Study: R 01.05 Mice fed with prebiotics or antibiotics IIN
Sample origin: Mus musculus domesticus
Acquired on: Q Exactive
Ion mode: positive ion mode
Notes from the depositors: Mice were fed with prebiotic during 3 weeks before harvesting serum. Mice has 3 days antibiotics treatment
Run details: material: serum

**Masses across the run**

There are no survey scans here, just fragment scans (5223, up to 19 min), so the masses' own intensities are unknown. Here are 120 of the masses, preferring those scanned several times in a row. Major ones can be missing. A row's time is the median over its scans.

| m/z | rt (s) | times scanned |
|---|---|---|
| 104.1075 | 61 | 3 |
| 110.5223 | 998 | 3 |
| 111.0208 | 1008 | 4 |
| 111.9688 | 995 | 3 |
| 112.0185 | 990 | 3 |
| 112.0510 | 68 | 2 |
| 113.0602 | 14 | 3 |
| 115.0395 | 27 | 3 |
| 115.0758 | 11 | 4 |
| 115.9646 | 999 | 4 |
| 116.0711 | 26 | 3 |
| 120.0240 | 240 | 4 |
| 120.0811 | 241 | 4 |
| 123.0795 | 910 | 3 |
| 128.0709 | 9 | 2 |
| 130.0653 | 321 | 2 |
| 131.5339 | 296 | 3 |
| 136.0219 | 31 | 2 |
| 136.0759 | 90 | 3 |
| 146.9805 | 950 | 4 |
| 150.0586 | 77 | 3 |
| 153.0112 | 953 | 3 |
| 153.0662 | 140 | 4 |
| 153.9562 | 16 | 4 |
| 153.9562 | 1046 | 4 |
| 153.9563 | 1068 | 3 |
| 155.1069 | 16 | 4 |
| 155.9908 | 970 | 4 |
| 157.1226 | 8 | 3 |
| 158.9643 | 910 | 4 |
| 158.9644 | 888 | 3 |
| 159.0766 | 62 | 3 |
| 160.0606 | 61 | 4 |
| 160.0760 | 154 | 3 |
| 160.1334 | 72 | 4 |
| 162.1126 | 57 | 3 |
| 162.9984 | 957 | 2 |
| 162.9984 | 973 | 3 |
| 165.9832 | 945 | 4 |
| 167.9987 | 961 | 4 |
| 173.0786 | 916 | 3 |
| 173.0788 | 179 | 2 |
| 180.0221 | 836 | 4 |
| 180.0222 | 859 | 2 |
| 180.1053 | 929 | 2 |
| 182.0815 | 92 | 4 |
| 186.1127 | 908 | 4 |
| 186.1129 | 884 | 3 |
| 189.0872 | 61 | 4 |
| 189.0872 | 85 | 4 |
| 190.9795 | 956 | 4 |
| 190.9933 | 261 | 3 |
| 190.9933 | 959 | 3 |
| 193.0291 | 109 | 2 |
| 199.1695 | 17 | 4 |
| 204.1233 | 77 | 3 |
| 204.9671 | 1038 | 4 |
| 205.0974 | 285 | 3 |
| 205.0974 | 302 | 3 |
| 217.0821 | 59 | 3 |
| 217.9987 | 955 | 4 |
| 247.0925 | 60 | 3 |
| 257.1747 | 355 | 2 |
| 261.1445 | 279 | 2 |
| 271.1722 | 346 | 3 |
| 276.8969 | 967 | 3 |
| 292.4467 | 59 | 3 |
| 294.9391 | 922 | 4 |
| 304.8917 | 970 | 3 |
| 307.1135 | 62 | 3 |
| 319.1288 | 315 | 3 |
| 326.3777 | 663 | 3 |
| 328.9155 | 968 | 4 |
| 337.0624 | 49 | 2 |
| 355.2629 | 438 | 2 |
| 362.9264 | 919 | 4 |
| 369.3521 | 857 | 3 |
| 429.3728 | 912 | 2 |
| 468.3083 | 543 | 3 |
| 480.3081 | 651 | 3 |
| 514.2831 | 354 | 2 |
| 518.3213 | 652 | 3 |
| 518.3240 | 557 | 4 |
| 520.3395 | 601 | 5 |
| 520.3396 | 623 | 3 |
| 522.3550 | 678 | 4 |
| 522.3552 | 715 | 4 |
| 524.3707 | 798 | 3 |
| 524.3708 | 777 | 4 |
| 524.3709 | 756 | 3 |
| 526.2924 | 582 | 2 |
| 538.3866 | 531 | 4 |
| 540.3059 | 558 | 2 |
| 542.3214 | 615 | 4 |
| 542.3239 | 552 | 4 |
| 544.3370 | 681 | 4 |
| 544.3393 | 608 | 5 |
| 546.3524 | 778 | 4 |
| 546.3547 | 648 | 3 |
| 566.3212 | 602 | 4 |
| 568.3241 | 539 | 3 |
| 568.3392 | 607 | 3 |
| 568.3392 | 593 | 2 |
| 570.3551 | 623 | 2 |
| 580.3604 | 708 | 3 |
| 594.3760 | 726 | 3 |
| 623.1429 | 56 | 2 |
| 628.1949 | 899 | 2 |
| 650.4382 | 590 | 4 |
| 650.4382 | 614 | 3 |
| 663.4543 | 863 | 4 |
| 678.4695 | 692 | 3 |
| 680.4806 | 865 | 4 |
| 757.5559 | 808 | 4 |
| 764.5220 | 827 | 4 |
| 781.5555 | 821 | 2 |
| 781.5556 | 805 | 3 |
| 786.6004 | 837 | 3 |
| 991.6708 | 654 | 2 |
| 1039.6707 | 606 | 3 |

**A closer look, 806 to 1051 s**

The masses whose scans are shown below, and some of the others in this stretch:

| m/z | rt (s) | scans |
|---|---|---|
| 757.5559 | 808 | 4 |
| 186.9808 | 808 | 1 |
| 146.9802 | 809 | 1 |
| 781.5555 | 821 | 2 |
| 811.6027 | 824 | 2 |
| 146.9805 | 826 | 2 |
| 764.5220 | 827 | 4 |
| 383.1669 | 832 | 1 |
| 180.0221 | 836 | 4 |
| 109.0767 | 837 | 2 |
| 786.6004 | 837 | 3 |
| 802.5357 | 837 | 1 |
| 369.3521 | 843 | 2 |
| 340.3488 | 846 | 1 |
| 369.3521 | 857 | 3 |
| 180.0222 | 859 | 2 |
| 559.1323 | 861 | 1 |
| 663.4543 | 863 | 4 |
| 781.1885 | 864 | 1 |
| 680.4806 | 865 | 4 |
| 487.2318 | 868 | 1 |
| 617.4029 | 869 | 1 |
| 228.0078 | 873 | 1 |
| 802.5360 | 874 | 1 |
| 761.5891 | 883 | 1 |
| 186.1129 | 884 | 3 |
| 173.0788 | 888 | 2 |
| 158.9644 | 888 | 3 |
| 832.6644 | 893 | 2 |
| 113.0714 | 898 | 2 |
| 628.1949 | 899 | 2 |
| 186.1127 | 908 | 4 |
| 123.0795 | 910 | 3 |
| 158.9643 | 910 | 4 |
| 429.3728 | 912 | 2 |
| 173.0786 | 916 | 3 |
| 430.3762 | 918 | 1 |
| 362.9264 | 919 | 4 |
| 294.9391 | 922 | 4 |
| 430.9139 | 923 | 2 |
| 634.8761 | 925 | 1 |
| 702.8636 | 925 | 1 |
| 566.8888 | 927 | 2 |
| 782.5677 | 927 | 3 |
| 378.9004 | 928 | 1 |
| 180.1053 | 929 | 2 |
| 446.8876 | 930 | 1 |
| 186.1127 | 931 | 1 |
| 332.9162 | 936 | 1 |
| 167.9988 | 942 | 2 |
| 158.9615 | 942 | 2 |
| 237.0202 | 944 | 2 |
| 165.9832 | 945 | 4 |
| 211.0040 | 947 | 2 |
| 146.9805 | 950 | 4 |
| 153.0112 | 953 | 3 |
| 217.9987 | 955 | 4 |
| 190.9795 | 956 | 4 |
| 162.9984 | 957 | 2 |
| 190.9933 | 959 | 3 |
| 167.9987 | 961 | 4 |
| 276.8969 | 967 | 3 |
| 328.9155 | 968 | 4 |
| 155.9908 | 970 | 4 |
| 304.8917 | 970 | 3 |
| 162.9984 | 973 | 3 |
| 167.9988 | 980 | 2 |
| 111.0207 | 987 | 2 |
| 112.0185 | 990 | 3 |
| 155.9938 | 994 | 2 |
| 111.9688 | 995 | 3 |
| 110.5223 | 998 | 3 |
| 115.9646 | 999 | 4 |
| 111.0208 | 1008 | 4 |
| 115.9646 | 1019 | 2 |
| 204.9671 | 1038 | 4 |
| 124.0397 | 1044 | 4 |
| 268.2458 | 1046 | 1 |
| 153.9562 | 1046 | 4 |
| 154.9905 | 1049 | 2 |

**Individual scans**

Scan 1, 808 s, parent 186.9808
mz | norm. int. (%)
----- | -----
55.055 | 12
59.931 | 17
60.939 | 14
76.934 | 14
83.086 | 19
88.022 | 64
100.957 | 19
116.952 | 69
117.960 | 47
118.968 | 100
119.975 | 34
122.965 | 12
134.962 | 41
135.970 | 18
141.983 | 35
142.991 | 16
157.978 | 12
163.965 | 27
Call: Likely inorganic or metal-containing ion.

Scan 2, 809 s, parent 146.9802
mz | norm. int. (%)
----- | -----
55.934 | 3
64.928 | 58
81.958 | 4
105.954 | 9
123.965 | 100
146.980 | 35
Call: Likely inorganic or metal-containing ion.

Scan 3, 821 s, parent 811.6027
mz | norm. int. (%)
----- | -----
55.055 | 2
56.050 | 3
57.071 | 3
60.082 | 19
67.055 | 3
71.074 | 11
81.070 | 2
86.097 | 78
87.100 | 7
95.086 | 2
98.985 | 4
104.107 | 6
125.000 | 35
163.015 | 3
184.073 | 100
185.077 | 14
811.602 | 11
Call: Likely the lipid PC 38:4 (C46H84NO8P, [M+H]+). The selected precursor is its M+1 isotope peak.

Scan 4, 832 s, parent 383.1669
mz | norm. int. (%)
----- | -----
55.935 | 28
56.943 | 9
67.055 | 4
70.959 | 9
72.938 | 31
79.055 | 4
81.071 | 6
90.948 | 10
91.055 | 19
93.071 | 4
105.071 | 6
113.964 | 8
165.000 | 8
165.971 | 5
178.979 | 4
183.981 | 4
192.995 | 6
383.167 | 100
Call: No formula scored well. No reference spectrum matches.

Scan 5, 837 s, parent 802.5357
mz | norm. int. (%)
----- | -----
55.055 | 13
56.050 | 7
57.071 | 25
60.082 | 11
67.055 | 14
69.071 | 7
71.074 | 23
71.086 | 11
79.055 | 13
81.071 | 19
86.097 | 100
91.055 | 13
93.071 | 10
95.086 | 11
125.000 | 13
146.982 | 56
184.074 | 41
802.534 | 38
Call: Ion formula C44H78NNaO8P+; adduct and structure open. Class: Glycerophospholipids.
Peak formulas, by exact mass:
m/z 55.055 C4H7+
m/z 56.050 C3H6N+
m/z 57.071 C4H9+
m/z 60.082 C3H10N+
m/z 67.055 C5H7+
m/z 69.071 C5H9+
m/z 71.086 C5H11+
m/z 79.055 C6H7+
m/z 81.071 C6H9+
m/z 86.097 C5H12N+
m/z 91.055 C7H7+
m/z 93.071 C7H9+
m/z 95.086 C7H11+
m/z 146.982 C2H5NaO4P+
m/z 802.534 precursor

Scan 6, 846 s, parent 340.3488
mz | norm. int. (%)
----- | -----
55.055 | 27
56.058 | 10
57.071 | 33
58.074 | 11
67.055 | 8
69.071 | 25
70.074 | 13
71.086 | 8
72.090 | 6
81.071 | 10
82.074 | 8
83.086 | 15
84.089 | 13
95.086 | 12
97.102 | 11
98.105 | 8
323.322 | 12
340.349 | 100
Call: Likely the lipid FA 22:1 amide (C22H43NO, [M+H]+). The selected precursor is its M+2 isotope peak.

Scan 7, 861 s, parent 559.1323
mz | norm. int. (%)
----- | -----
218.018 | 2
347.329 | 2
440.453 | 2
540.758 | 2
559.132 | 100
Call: Best ion formula, uncertain: C23H19ClF3N10O2+.

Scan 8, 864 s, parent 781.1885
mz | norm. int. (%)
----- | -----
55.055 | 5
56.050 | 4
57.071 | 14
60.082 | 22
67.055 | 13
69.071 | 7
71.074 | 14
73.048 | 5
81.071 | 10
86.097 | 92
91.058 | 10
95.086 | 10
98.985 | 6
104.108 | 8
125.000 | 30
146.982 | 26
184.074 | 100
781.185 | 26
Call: No formula scored well. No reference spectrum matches.

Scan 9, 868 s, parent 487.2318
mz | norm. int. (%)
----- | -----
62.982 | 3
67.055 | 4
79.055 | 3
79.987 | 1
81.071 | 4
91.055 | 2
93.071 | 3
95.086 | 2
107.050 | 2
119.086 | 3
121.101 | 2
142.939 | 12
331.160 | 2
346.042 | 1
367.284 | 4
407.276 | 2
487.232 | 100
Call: Best ion formula, uncertain: C25H36NaO8+. This scan alone may not settle the call.
Peak formulas, by exact mass:
m/z 67.055 C5H7+
m/z 79.055 C6H7+
m/z 81.071 C6H9+
m/z 91.055 C7H7+
m/z 93.071 C7H9+
m/z 95.086 C7H11+
m/z 107.050 C7H7O+
m/z 119.086 C9H11+
m/z 121.101 C9H13+
m/z 487.232 precursor

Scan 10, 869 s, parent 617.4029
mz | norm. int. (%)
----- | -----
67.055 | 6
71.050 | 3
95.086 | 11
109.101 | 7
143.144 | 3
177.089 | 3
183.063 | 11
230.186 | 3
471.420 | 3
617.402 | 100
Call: Candidate ion formulas, none certain: C34H58NaO8+, score 0.36. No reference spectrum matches.

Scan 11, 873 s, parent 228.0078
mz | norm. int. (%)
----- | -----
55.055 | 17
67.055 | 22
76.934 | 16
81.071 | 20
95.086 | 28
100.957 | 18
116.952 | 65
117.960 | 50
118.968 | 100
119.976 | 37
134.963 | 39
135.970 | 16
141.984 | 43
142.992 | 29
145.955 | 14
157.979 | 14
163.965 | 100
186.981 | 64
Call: Likely inorganic or metal-containing ion.

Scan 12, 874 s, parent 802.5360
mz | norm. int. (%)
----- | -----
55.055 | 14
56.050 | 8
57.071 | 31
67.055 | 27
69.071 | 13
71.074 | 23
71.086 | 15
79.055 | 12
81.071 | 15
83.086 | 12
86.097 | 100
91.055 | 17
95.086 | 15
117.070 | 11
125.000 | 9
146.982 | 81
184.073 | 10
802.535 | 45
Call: Ion formula C44H78NNaO8P+; adduct and structure open. Class: Glycerophospholipids.
Peak formulas, by exact mass:
m/z 55.055 C4H7+
m/z 56.050 C3H6N+
m/z 57.071 C4H9+
m/z 67.055 C5H7+
m/z 69.071 C5H9+
m/z 71.086 C5H11+
m/z 79.055 C6H7+
m/z 81.071 C6H9+
m/z 83.086 C6H11+
m/z 86.097 C5H12N+
m/z 91.055 C7H7+
m/z 95.086 C7H11+
m/z 117.070 C9H9+
m/z 146.982 C2H5NaO4P+
m/z 802.535 precursor

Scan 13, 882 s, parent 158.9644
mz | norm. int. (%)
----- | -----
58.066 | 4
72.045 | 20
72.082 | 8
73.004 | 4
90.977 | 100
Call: No formula scored well. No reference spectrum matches.

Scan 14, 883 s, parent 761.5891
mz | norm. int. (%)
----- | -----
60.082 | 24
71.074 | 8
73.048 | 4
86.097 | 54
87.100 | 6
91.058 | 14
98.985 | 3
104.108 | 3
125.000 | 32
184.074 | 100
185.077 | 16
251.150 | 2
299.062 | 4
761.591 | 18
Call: Ion formula C42H83NO8P+; adduct and structure open. The selected precursor is its M+1 isotope peak.

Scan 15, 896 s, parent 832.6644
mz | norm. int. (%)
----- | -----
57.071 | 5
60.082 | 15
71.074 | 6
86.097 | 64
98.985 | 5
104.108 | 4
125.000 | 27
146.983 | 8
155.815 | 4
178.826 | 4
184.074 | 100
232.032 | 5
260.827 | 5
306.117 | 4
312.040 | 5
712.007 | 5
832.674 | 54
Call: No formula scored well. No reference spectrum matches.

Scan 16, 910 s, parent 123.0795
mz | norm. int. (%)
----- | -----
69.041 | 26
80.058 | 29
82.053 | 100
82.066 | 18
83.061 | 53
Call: No formula scored well. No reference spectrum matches.

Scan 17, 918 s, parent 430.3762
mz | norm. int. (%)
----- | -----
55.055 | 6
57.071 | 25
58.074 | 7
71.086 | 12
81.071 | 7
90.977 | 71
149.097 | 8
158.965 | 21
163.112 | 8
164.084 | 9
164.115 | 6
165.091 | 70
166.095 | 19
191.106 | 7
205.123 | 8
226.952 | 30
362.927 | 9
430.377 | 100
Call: Best ion formula, uncertain: C29H49O2+. The selected precursor is its M+1 isotope peak.

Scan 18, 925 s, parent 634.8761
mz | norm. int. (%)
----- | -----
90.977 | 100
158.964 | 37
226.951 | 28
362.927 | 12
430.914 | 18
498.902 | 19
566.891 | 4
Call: Likely salt cluster ion.

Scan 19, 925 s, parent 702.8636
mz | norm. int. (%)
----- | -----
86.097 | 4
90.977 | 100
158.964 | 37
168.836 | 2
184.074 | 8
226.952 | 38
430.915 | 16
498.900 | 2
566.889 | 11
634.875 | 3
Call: Likely salt cluster ion.

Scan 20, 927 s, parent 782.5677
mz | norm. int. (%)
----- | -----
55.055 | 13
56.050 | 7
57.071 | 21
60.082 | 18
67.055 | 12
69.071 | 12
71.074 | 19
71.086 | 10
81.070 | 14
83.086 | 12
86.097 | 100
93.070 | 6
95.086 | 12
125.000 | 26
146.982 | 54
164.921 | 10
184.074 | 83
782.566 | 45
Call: Ion C42H82NNaO8P+, likely [M+Na]+ of C42H82NO8P; structure open. Class: Glycerophospholipids.
Peak formulas, by exact mass:
m/z 55.055 C4H7+
m/z 56.050 C3H6N+
m/z 57.071 C4H9+
m/z 60.082 C3H10N+
m/z 67.055 C5H7+
m/z 69.071 C5H9+
m/z 71.086 C5H11+
m/z 81.070 C6H9+
m/z 83.086 C6H11+
m/z 86.097 C5H12N+
m/z 93.070 C7H9+
m/z 95.086 C7H11+
m/z 146.982 C2H5NaO4P+
m/z 782.566 precursor

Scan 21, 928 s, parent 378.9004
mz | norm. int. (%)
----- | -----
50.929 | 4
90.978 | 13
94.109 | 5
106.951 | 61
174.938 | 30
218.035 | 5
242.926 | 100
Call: Likely inorganic or metal-containing ion.

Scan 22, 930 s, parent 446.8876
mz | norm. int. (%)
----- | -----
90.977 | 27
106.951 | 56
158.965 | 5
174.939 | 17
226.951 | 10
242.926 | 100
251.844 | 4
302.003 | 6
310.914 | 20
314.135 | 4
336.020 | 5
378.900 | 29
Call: Likely inorganic or metal-containing ion.

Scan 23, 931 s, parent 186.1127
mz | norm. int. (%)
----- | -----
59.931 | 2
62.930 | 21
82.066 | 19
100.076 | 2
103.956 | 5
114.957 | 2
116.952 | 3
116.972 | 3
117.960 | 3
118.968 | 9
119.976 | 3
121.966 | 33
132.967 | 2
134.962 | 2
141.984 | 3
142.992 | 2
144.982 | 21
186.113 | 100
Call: Likely inorganic or metal-containing ion. This scan alone may not settle the call.

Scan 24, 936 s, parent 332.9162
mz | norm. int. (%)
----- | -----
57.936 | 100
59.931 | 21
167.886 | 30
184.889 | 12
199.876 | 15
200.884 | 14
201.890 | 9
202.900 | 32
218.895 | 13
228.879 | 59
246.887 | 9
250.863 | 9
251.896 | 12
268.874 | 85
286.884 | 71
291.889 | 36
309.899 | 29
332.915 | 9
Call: Likely inorganic or metal-containing ion.

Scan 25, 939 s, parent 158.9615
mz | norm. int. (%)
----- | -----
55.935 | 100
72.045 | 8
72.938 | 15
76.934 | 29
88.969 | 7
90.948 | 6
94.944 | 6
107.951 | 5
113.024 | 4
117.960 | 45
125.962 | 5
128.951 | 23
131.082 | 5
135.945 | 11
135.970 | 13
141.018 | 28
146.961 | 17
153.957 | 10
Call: Likely salt cluster ion.

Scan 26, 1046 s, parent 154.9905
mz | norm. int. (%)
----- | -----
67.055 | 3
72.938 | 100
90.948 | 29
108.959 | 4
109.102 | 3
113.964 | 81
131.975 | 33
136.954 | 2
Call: Likely inorganic or metal-containing ion.

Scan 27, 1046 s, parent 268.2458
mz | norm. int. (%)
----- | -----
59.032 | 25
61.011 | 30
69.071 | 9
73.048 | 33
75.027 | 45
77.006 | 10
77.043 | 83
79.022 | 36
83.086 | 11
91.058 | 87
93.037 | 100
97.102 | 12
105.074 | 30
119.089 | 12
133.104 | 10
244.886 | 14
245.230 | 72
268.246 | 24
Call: No formula scored well. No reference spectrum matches.

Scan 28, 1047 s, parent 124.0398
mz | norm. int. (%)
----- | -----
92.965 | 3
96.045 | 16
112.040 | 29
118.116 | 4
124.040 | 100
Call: Ion C6H6NO2+, likely [M+H]+ of C6H5NO2; structure open. This scan alone may not settle the call.
Peak formulas, by exact mass:
m/z 96.045 C5H6NO+ loss of CO
m/z 124.040 precursor
Candidates for C6H5NO2 [M+H]+, with the chance of each:
5-hydroxypyridine-2-carbaldehyde, O=Cc1ccc(O)cn1: 0.04
Isonicotinic acid, O=C(O)c1ccncc1: 0.03
4-oxopyridine-1-carbaldehyde, O=Cn1ccc(=O)cc1: 0.03
none of these: 0.90

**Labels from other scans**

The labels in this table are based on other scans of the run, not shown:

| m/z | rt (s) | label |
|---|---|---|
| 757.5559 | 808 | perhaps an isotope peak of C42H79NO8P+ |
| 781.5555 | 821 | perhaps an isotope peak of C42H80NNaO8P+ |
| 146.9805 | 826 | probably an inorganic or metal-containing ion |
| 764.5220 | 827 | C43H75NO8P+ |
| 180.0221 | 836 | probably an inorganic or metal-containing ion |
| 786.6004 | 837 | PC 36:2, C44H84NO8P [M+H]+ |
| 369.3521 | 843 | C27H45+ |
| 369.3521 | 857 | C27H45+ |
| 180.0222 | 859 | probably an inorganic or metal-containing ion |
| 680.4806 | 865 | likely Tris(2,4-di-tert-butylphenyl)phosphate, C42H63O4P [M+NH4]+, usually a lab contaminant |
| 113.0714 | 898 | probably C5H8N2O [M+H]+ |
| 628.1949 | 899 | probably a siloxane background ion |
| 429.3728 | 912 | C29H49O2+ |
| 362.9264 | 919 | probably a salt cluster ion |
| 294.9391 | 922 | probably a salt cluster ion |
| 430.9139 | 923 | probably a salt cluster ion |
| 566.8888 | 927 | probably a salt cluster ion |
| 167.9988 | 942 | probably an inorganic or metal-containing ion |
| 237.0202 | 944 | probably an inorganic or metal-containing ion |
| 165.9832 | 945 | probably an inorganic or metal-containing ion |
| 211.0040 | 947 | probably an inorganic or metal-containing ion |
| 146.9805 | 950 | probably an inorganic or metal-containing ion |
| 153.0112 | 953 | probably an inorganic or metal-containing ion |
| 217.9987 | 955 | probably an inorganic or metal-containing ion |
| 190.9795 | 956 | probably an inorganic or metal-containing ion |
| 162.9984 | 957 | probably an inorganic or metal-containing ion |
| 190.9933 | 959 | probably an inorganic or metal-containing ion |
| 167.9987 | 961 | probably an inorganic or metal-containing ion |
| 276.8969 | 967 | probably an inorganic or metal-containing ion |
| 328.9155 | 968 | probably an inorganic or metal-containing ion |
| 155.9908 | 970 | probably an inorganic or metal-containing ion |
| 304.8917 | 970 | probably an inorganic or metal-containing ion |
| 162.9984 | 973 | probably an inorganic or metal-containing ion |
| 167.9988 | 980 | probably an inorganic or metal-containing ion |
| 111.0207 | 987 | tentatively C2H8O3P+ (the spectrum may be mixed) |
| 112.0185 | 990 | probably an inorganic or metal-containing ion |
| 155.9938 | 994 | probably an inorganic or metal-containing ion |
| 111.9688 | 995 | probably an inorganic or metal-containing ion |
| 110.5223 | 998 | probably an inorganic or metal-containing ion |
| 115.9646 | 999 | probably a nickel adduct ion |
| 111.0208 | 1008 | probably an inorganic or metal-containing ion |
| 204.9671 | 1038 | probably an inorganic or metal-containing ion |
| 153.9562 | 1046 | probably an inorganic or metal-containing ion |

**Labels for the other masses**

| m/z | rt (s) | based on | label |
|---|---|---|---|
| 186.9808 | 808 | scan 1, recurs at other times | probably an inorganic or metal-containing ion (perhaps background, or a peak's tail) |
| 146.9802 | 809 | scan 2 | probably an inorganic or metal-containing ion |
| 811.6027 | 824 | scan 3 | perhaps an isotope peak of C46H85NO8P+ |
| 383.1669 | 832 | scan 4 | unlabelled |
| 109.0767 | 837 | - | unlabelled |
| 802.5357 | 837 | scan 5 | C44H78NNaO8P+ |
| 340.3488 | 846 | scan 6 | perhaps an isotope peak of C22H44NO+ |
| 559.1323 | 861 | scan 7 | tentatively C23H19ClF3N10O2+ |
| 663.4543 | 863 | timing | probably [M+H]+ of the molecule that gives 680.4806 (likely Tris(2,4-di-tert-butylphenyl)phosphate), usually a lab contaminant |
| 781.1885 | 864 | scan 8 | unlabelled |
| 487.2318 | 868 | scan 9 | tentatively C25H36NaO8+ |
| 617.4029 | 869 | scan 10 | unlabelled |
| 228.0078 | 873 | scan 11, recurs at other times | probably an inorganic or metal-containing ion (perhaps background, or a peak's tail) |
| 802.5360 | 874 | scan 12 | C44H78NNaO8P+ |
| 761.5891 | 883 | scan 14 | perhaps an isotope peak of C42H83NO8P+ |
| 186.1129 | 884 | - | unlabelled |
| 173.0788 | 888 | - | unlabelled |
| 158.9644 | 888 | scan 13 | unlabelled |
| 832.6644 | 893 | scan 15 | unlabelled |
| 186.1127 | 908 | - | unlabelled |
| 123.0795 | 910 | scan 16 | unlabelled |
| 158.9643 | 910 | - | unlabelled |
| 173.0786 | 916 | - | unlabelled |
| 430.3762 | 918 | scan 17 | perhaps an isotope peak of C29H49O2+ |
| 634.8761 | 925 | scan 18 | probably a salt cluster ion |
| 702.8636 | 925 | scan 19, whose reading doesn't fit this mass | unlabelled |
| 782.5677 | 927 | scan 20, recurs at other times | probably C42H82NO8P [M+Na]+ (perhaps background, or a peak's tail) |
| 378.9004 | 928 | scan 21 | probably an inorganic or metal-containing ion |
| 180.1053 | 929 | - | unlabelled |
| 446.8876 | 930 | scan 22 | probably an inorganic or metal-containing ion |
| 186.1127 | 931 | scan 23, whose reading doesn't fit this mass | unlabelled |
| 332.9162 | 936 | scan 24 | probably an inorganic or metal-containing ion |
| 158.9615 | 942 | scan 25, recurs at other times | probably a salt cluster ion (perhaps background, or a peak's tail) |
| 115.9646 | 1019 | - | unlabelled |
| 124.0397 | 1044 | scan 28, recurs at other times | probably C6H5NO2 [M+H]+ (perhaps background, or a peak's tail) |
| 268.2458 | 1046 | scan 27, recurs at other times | unlabelled (perhaps background, or a peak's tail) |
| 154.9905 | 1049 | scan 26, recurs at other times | probably an inorganic or metal-containing ion (perhaps background, or a peak's tail) |

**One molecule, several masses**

- At 865 s, 2 masses probably come from one molecule, likely Tris(2,4-di-tert-butylphenyl)phosphate (C42H63O4P), usually a lab contaminant: 680.4806 [M+NH4]+ and 663.4543 [M+H]+.